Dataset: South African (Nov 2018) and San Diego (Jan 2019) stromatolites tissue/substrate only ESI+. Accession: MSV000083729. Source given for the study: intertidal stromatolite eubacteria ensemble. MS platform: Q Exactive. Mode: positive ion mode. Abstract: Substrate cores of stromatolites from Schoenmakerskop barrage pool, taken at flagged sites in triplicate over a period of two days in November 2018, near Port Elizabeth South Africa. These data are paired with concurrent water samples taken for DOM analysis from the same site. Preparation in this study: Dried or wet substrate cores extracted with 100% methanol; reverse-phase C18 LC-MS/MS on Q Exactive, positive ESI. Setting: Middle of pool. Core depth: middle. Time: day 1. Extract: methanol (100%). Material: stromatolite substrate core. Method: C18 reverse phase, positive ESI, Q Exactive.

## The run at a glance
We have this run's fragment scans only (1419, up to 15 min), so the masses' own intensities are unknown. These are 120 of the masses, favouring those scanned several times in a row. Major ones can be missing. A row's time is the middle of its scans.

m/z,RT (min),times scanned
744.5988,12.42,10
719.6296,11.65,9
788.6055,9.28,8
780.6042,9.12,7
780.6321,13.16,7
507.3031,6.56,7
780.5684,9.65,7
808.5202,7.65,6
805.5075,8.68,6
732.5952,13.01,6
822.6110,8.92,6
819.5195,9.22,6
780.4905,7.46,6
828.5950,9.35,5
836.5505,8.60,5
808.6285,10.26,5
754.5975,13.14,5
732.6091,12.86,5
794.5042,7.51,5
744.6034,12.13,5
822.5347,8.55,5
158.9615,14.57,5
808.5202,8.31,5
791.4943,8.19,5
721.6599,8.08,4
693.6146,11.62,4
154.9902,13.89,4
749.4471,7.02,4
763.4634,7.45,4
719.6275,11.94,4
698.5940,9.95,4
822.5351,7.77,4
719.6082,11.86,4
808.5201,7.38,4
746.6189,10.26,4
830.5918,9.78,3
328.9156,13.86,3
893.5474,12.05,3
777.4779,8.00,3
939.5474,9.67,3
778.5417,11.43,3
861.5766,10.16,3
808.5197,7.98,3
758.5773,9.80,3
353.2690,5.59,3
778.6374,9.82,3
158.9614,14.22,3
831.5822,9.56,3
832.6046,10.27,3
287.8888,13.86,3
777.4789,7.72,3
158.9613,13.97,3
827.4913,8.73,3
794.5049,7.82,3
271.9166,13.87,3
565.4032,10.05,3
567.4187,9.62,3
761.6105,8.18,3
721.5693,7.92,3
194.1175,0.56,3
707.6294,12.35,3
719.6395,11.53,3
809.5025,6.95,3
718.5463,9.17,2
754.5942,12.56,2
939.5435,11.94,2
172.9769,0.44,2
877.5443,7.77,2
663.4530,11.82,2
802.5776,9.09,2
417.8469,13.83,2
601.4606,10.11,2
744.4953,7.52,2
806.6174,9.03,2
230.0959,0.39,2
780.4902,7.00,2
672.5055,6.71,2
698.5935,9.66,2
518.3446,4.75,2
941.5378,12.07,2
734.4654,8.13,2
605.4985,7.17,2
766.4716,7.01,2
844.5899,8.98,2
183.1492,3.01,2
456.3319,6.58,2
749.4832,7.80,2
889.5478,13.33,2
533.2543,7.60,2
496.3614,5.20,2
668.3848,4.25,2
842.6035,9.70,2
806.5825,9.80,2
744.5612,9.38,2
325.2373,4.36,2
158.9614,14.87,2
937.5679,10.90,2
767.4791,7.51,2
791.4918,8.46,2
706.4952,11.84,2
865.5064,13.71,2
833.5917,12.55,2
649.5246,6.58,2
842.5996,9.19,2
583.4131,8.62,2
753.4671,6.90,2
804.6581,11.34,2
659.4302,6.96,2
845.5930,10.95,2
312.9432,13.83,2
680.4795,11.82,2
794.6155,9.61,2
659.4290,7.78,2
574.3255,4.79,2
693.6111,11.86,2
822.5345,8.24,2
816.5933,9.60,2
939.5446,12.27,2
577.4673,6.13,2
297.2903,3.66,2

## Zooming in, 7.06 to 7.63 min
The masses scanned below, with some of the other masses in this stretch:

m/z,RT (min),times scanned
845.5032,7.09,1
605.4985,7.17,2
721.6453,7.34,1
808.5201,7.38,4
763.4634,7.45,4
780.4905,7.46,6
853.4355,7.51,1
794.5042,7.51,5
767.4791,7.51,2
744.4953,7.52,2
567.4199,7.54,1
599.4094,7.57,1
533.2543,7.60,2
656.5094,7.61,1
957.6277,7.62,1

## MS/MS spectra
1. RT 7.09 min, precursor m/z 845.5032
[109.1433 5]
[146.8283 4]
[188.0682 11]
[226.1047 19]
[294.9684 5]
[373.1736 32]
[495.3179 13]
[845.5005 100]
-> Tentative composition C46H70N4NaO9+. This ion alone may not settle the call.
Peak assignments: 188.0682 C9H11NNaO2+; 226.1047 C9H17NNaO4+; 373.1736 C18H26N2NaO5+; 845.5005 C46H70N4NaO9+ precursor

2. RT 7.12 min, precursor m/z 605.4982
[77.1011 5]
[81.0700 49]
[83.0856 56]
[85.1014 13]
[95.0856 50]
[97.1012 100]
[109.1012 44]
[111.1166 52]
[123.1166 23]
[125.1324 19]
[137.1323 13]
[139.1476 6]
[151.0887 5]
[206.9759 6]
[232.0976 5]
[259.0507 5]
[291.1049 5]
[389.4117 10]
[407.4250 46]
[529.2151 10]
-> Tentatively CC(O)CCCCCCCCCCCCCCCCCCCCCCCC(O)CCOC1OC(CO)C(O)C(O)C1O or a related isomer (C34H68O8, [M+H]+). Class: Fatty Acyls.
Peak assignments: 81.0700 C6H9+; 83.0856 C6H11+; 85.1014 C6H13+; 95.0856 C7H11+; 97.1012 C7H13+; 109.1012 C8H13+; 111.1166 C8H15+; 123.1166 C9H15+; 125.1324 C9H17+; 137.1323 C10H17+; 139.1476 C10H19+; 407.4250 C28H55O+

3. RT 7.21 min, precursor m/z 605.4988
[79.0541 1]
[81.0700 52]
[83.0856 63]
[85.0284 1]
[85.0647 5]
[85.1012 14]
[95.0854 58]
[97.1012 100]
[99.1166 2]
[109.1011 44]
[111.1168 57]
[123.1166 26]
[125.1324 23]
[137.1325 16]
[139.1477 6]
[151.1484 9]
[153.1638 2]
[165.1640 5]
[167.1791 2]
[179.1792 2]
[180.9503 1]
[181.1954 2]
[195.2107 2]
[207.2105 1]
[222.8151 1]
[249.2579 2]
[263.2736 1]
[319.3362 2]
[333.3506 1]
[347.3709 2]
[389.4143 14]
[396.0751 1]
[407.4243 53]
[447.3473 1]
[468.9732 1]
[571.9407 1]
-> Tentatively CC(O)CCCCCCCCCCCCCCCCCCCCCCCC(O)CCOC1OC(CO)C(O)C(O)C1O or a related isomer (C34H68O8, [M+H]+). Class: Fatty Acyls.
Peak assignments: 81.0700 C6H9+; 83.0856 C6H11+; 85.0647 C5H9O+; 85.1012 C6H13+; 95.0854 C7H11+; 97.1012 C7H13+; 109.1011 C8H13+; 111.1168 C8H15+; 123.1166 C9H15+; 125.1324 C9H17+; 137.1325 C10H17+; 139.1477 C10H19+; 151.1484 C11H19+; 165.1640 C12H21+; 407.4243 C28H55O+

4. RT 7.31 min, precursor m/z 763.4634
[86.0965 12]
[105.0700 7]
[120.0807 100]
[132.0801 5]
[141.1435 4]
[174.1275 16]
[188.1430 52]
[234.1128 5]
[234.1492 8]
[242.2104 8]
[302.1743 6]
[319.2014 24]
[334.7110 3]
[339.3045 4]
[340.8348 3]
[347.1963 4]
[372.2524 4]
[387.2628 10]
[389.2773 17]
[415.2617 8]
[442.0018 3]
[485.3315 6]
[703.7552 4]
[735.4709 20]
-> C43H63N4O8+; most likely C43H62N4O8 as [M+H]+. No structure assigned. Class: Peptidomimetics.
Peak assignments: 86.0965 C5H12N+; 105.0700 C8H9+; 120.0807 C8H10N+; 132.0801 C9H10N+; 174.1275 C12H16N+; 188.1430 C13H18N+; 234.1128 C13H16NO3+; 234.1492 C14H20NO2+; 242.2104 C14H28NO2+; 302.1743 C18H24NO3+; 319.2014 C18H27N2O3+; 372.2524 C23H34NO3+; 387.2628 C23H35N2O3+; 485.3315 C24H45N4O6+; 735.4709 C42H63N4O7+ loss of CO

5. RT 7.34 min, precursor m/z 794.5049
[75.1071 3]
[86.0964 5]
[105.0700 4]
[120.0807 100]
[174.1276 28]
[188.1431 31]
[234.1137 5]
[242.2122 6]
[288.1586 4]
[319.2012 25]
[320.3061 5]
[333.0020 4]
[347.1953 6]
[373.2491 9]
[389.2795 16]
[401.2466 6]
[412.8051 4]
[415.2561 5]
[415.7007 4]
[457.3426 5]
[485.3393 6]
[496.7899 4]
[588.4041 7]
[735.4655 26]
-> Low-mass fragments fit 174.1276 C12H16N+, 120.0807 C8H10N+. Often a marker: 120.0807 (phenylalanine immonium); isomers are possible.

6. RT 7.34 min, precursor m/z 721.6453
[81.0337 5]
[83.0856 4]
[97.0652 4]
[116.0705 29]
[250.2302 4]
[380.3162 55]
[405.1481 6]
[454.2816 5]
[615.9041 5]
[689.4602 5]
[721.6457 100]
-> Ranked ion formulas (unconfirmed): C44H85N2O5+ 0.73. If C44H85N2O5+: fragments: 380.3162 C23H42NO3+, 116.0705 C5H10NO2+, 97.0652 C6H9O+, 83.0856 C6H11+, 81.0337 C5H5O+.

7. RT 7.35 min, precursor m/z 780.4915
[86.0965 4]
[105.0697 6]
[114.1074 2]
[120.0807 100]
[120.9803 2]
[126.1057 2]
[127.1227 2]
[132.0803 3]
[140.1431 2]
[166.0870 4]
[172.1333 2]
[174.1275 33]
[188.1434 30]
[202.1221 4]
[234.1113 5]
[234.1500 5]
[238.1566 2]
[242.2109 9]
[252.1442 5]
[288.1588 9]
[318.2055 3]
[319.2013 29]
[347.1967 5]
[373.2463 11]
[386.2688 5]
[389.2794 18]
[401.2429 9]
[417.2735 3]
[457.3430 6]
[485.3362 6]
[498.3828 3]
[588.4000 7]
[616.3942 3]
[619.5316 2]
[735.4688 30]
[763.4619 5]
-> Appears at about the same time as scan 4, and the two masses fit one molecule, C43H62N4O8, as [M+H]+ there and [M+NH4]+ here. So this ion is probably C43H66N5O8+.
Peak assignments: 105.0697 C8H9+; 120.0807 C8H10N+; 174.1275 C12H16N+; 188.1434 C13H18N+; 242.2109 C14H28NO2+; 252.1442 C10H22NO6+; 288.1588 C17H22NO3+; 319.2013 C18H27N2O3+; 347.1967 C19H27N2O4+; 386.2688 C24H36NO3+; 389.2794 C23H37N2O3+; 401.2429 C23H33N2O4+; 457.3430 C28H45N2O3+; 485.3362 C29H45N2O4+; 588.4000 C33H54N3O6+; 735.4688 C42H63N4O7+ loss of CH3NO; 763.4619 C43H63N4O8+ loss of NH3

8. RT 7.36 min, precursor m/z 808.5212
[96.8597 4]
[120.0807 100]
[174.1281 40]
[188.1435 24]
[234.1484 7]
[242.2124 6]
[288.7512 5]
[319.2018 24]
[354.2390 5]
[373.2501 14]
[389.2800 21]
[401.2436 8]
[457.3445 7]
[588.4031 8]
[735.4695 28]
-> Low-mass fragments fit 174.1281 C12H16N+, 120.0807 C8H10N+. Often a marker: 120.0807 (phenylalanine immonium); isomers are possible.

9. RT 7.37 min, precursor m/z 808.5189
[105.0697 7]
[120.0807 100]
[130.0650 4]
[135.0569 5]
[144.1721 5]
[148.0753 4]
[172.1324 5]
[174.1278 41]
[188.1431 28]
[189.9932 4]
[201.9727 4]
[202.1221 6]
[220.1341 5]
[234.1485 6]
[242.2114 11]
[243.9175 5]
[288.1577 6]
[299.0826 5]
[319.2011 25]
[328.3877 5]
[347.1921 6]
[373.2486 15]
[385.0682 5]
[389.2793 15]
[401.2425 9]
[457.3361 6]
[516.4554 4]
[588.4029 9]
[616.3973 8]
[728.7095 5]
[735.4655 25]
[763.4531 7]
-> Low-mass fragments fit 174.1278 C12H16N+, 120.0807 C8H10N+, 105.0697 C8H9+. Often a marker: 120.0807 (phenylalanine immonium); isomers are possible.

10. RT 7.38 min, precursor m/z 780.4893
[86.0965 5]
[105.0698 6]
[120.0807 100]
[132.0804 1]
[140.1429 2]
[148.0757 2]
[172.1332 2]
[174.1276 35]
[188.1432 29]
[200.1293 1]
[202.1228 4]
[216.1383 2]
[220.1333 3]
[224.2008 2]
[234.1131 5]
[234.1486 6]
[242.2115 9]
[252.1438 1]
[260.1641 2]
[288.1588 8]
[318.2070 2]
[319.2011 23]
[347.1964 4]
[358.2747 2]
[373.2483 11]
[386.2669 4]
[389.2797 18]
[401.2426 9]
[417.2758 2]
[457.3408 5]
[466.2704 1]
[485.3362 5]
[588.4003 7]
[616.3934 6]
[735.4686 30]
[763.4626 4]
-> Elutes with scan 4, and together they fit one molecule, C43H62N4O8, as [M+H]+ there and [M+NH4]+ here. That would make the ion C43H66N5O8+.
Peak assignments: 86.0965 C5H12N+; 105.0698 C8H9+; 120.0807 C8H10N+; 174.1276 C12H16N+; 188.1432 C13H18N+; 202.1228 C13H16NO+; 234.1131 C13H16NO3+; 234.1486 C14H20NO2+; 242.2115 C14H28NO2+; 288.1588 C17H22NO3+; 319.2011 C18H27N2O3+; 373.2483 C22H33N2O3+; 389.2797 C23H37N2O3+; 401.2426 C23H33N2O4+; 485.3362 C29H45N2O4+; 588.4003 C33H54N3O6+; 616.3934 C34H54N3O7+; 735.4686 C42H63N4O7+ loss of CH3NO; 763.4626 C43H63N4O8+ loss of NH3

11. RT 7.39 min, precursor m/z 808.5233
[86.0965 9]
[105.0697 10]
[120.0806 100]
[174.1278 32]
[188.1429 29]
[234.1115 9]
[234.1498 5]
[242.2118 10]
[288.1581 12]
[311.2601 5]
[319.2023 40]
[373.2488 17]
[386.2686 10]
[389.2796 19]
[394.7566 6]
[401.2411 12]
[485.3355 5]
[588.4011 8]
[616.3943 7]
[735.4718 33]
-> Low-mass fragments fit 174.1278 C12H16N+, 120.0806 C8H10N+, 105.0697 C8H9+, 86.0965 C5H12N+. Often a marker: 120.0806 (phenylalanine immonium); isomers are possible.

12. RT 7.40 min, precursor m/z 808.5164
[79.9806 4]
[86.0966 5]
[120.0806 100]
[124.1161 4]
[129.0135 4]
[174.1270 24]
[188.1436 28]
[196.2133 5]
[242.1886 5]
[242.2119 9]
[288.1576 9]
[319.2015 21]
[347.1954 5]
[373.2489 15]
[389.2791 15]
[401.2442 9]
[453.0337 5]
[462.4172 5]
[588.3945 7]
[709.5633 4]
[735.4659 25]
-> Low-mass fragments fit 174.1270 C12H16N+, 120.0806 C8H10N+, 86.0966 C5H12N+. Often a marker: 120.0806 (phenylalanine immonium); isomers are possible.

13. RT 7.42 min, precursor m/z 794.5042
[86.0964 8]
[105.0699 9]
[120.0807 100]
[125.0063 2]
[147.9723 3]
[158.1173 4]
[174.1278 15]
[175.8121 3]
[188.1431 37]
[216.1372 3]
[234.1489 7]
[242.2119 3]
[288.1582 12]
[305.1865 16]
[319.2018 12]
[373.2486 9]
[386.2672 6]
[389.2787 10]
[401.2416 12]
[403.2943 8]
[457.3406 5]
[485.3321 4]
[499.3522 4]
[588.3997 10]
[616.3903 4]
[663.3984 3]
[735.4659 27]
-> Low-mass fragments fit 174.1278 C12H16N+, 120.0807 C8H10N+, 105.0699 C8H9+, 86.0964 C5H12N+. Often a marker: 120.0807 (phenylalanine immonium); isomers are possible.

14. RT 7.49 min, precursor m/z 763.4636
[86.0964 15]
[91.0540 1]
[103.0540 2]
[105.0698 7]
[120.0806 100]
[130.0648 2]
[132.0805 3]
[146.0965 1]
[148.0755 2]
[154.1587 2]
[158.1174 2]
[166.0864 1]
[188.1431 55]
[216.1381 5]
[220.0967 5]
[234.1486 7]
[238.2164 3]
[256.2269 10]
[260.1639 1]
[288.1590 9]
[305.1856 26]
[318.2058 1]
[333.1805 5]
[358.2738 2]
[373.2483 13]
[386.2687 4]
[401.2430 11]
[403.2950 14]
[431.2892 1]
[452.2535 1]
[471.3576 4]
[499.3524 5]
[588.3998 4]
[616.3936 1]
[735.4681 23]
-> C43H63N4O8+; most likely C43H62N4O8 as [M+H]+. No structure assigned. Class: Peptidomimetics.
Peak assignments: 86.0964 C5H12N+; 105.0698 C8H9+; 120.0806 C8H10N+; 188.1431 C13H18N+; 216.1381 C14H18NO+; 220.0967 C12H14NO3+; 234.1486 C14H20NO2+; 256.2269 C15H30NO2+; 288.1590 C17H22NO3+; 305.1856 C17H25N2O3+; 333.1805 C18H25N2O4+; 373.2483 C22H33N2O3+; 386.2687 C24H36NO3+; 401.2430 C23H33N2O4+; 403.2950 C24H39N2O3+; 499.3524 C30H47N2O4+; 735.4681 C42H63N4O7+ loss of CO

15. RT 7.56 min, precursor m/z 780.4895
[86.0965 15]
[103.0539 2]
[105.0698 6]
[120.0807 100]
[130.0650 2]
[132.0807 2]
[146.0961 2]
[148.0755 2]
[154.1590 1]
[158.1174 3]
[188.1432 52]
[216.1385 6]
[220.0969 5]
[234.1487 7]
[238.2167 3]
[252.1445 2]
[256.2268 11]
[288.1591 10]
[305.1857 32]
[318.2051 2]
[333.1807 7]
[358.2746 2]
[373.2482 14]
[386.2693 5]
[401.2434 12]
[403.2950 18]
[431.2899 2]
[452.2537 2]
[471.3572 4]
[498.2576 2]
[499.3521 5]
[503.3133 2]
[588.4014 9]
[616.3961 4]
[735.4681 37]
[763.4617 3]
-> This mass peaks at the same time as that of scan 4, and together they fit one molecule, C43H62N4O8, as [M+H]+ there and [M+NH4]+ here. So this ion is probably C43H66N5O8+.
Peak assignments: 86.0965 C5H12N+; 105.0698 C8H9+; 120.0807 C8H10N+; 188.1432 C13H18N+; 216.1385 C14H18NO+; 220.0969 C12H14NO3+; 234.1487 C14H20NO2+; 256.2268 C15H30NO2+; 288.1591 C17H22NO3+; 305.1857 C17H25N2O3+; 333.1807 C18H25N2O4+; 373.2482 C22H33N2O3+; 386.2693 C24H36NO3+; 401.2434 C23H33N2O4+; 403.2950 C24H39N2O3+; 471.3572 C29H47N2O3+; 499.3521 C30H47N2O4+; 588.4014 C33H54N3O6+; 616.3961 C34H54N3O7+; 735.4681 C42H63N4O7+ loss of CH3NO

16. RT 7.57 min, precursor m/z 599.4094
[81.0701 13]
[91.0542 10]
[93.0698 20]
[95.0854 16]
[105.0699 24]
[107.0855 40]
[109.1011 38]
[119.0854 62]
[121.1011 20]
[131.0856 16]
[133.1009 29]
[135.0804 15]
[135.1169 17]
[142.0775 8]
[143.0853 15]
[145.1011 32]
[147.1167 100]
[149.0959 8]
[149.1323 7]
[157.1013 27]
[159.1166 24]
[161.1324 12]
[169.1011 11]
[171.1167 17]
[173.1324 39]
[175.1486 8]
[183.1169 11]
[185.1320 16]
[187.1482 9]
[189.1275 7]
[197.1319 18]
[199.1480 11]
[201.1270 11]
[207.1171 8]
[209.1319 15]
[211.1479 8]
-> Composition C40H55O4+; not identified further. Class: Prenol lipids.
Peak assignments: 81.0701 C6H9+; 91.0542 C7H7+; 93.0698 C7H9+; 95.0854 C7H11+; 105.0699 C8H9+; 107.0855 C8H11+; 109.1011 C8H13+; 119.0854 C9H11+; 121.1011 C9H13+; 131.0856 C10H11+; 133.1009 C10H13+; 135.0804 C9H11O+; 135.1169 C10H15+; 143.0853 C11H11+; 145.1011 C11H13+; 147.1167 C11H15+; 149.0959 C10H13O+; 149.1323 C11H17+; 157.1013 C12H13+; 159.1166 C12H15+; 161.1324 C12H17+; 169.1011 C13H13+; 171.1167 C13H15+; 173.1324 C13H17+; 175.1486 C13H19+; 183.1169 C14H15+; 185.1320 C14H17+; 187.1482 C14H19+; 189.1275 C13H17O+; 197.1319 C15H17+; 199.1480 C15H19+; 201.1270 C14H17O+; 207.1171 C16H15+; 209.1319 C16H17+; 211.1479 C16H19+

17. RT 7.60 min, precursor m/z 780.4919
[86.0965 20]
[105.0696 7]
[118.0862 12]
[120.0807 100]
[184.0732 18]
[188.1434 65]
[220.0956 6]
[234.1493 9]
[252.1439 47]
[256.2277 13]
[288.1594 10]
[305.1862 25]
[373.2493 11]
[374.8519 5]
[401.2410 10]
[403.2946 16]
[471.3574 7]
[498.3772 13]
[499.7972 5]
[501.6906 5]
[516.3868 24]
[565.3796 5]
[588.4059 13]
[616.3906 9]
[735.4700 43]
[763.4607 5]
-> This mass peaks at the same time as that of scan 4, and together they fit one molecule, C43H62N4O8, as [M+H]+ there and [M+NH4]+ here. So this ion is probably C43H66N5O8+.
Peak assignments: 86.0965 C5H12N+; 105.0696 C8H9+; 118.0862 C5H12NO2+; 120.0807 C8H10N+; 188.1434 C13H18N+; 234.1493 C14H20NO2+; 252.1439 C10H22NO6+; 256.2277 C15H30NO2+; 288.1594 C17H22NO3+; 305.1862 C17H25N2O3+; 373.2493 C22H33N2O3+; 403.2946 C24H39N2O3+; 471.3574 C29H47N2O3+; 588.4059 C38H54NO4+; 616.3906 C41H50N3O2+; 735.4700 C42H63N4O7+ loss of CH3NO; 763.4607 C43H63N4O8+ loss of NH3

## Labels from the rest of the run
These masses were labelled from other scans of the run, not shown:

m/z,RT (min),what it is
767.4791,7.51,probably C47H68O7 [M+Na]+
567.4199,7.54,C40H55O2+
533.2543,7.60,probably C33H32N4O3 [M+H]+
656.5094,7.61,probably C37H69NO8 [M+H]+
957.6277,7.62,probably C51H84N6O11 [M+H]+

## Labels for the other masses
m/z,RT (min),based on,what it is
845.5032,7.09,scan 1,tentatively C46H70N4NaO9+
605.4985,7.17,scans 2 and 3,"tentatively CC(O)CCCCCCCCCCCCCCCCCCCCCCCC(O)CCOC1OC(CO)C(O)C(O)C1O or an isomer, C34H68O8 [M+H]+"
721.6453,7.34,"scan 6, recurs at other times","unknown (perhaps background, or a peak's tail)"
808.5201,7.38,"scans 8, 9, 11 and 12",unknown
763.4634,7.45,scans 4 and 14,probably C43H62N4O8 [M+H]+
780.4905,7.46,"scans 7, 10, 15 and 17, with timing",probably [M+NH4]+ of the molecule that gives 763.4634 (C43H62N4O8)
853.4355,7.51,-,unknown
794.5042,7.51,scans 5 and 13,unknown
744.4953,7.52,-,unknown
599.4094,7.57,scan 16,C40H55O4+

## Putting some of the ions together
- At 7.45 min, 2 masses probably come from one molecule, C43H62N4O8: 763.4634 [M+H]+ and 780.4905 [M+NH4]+.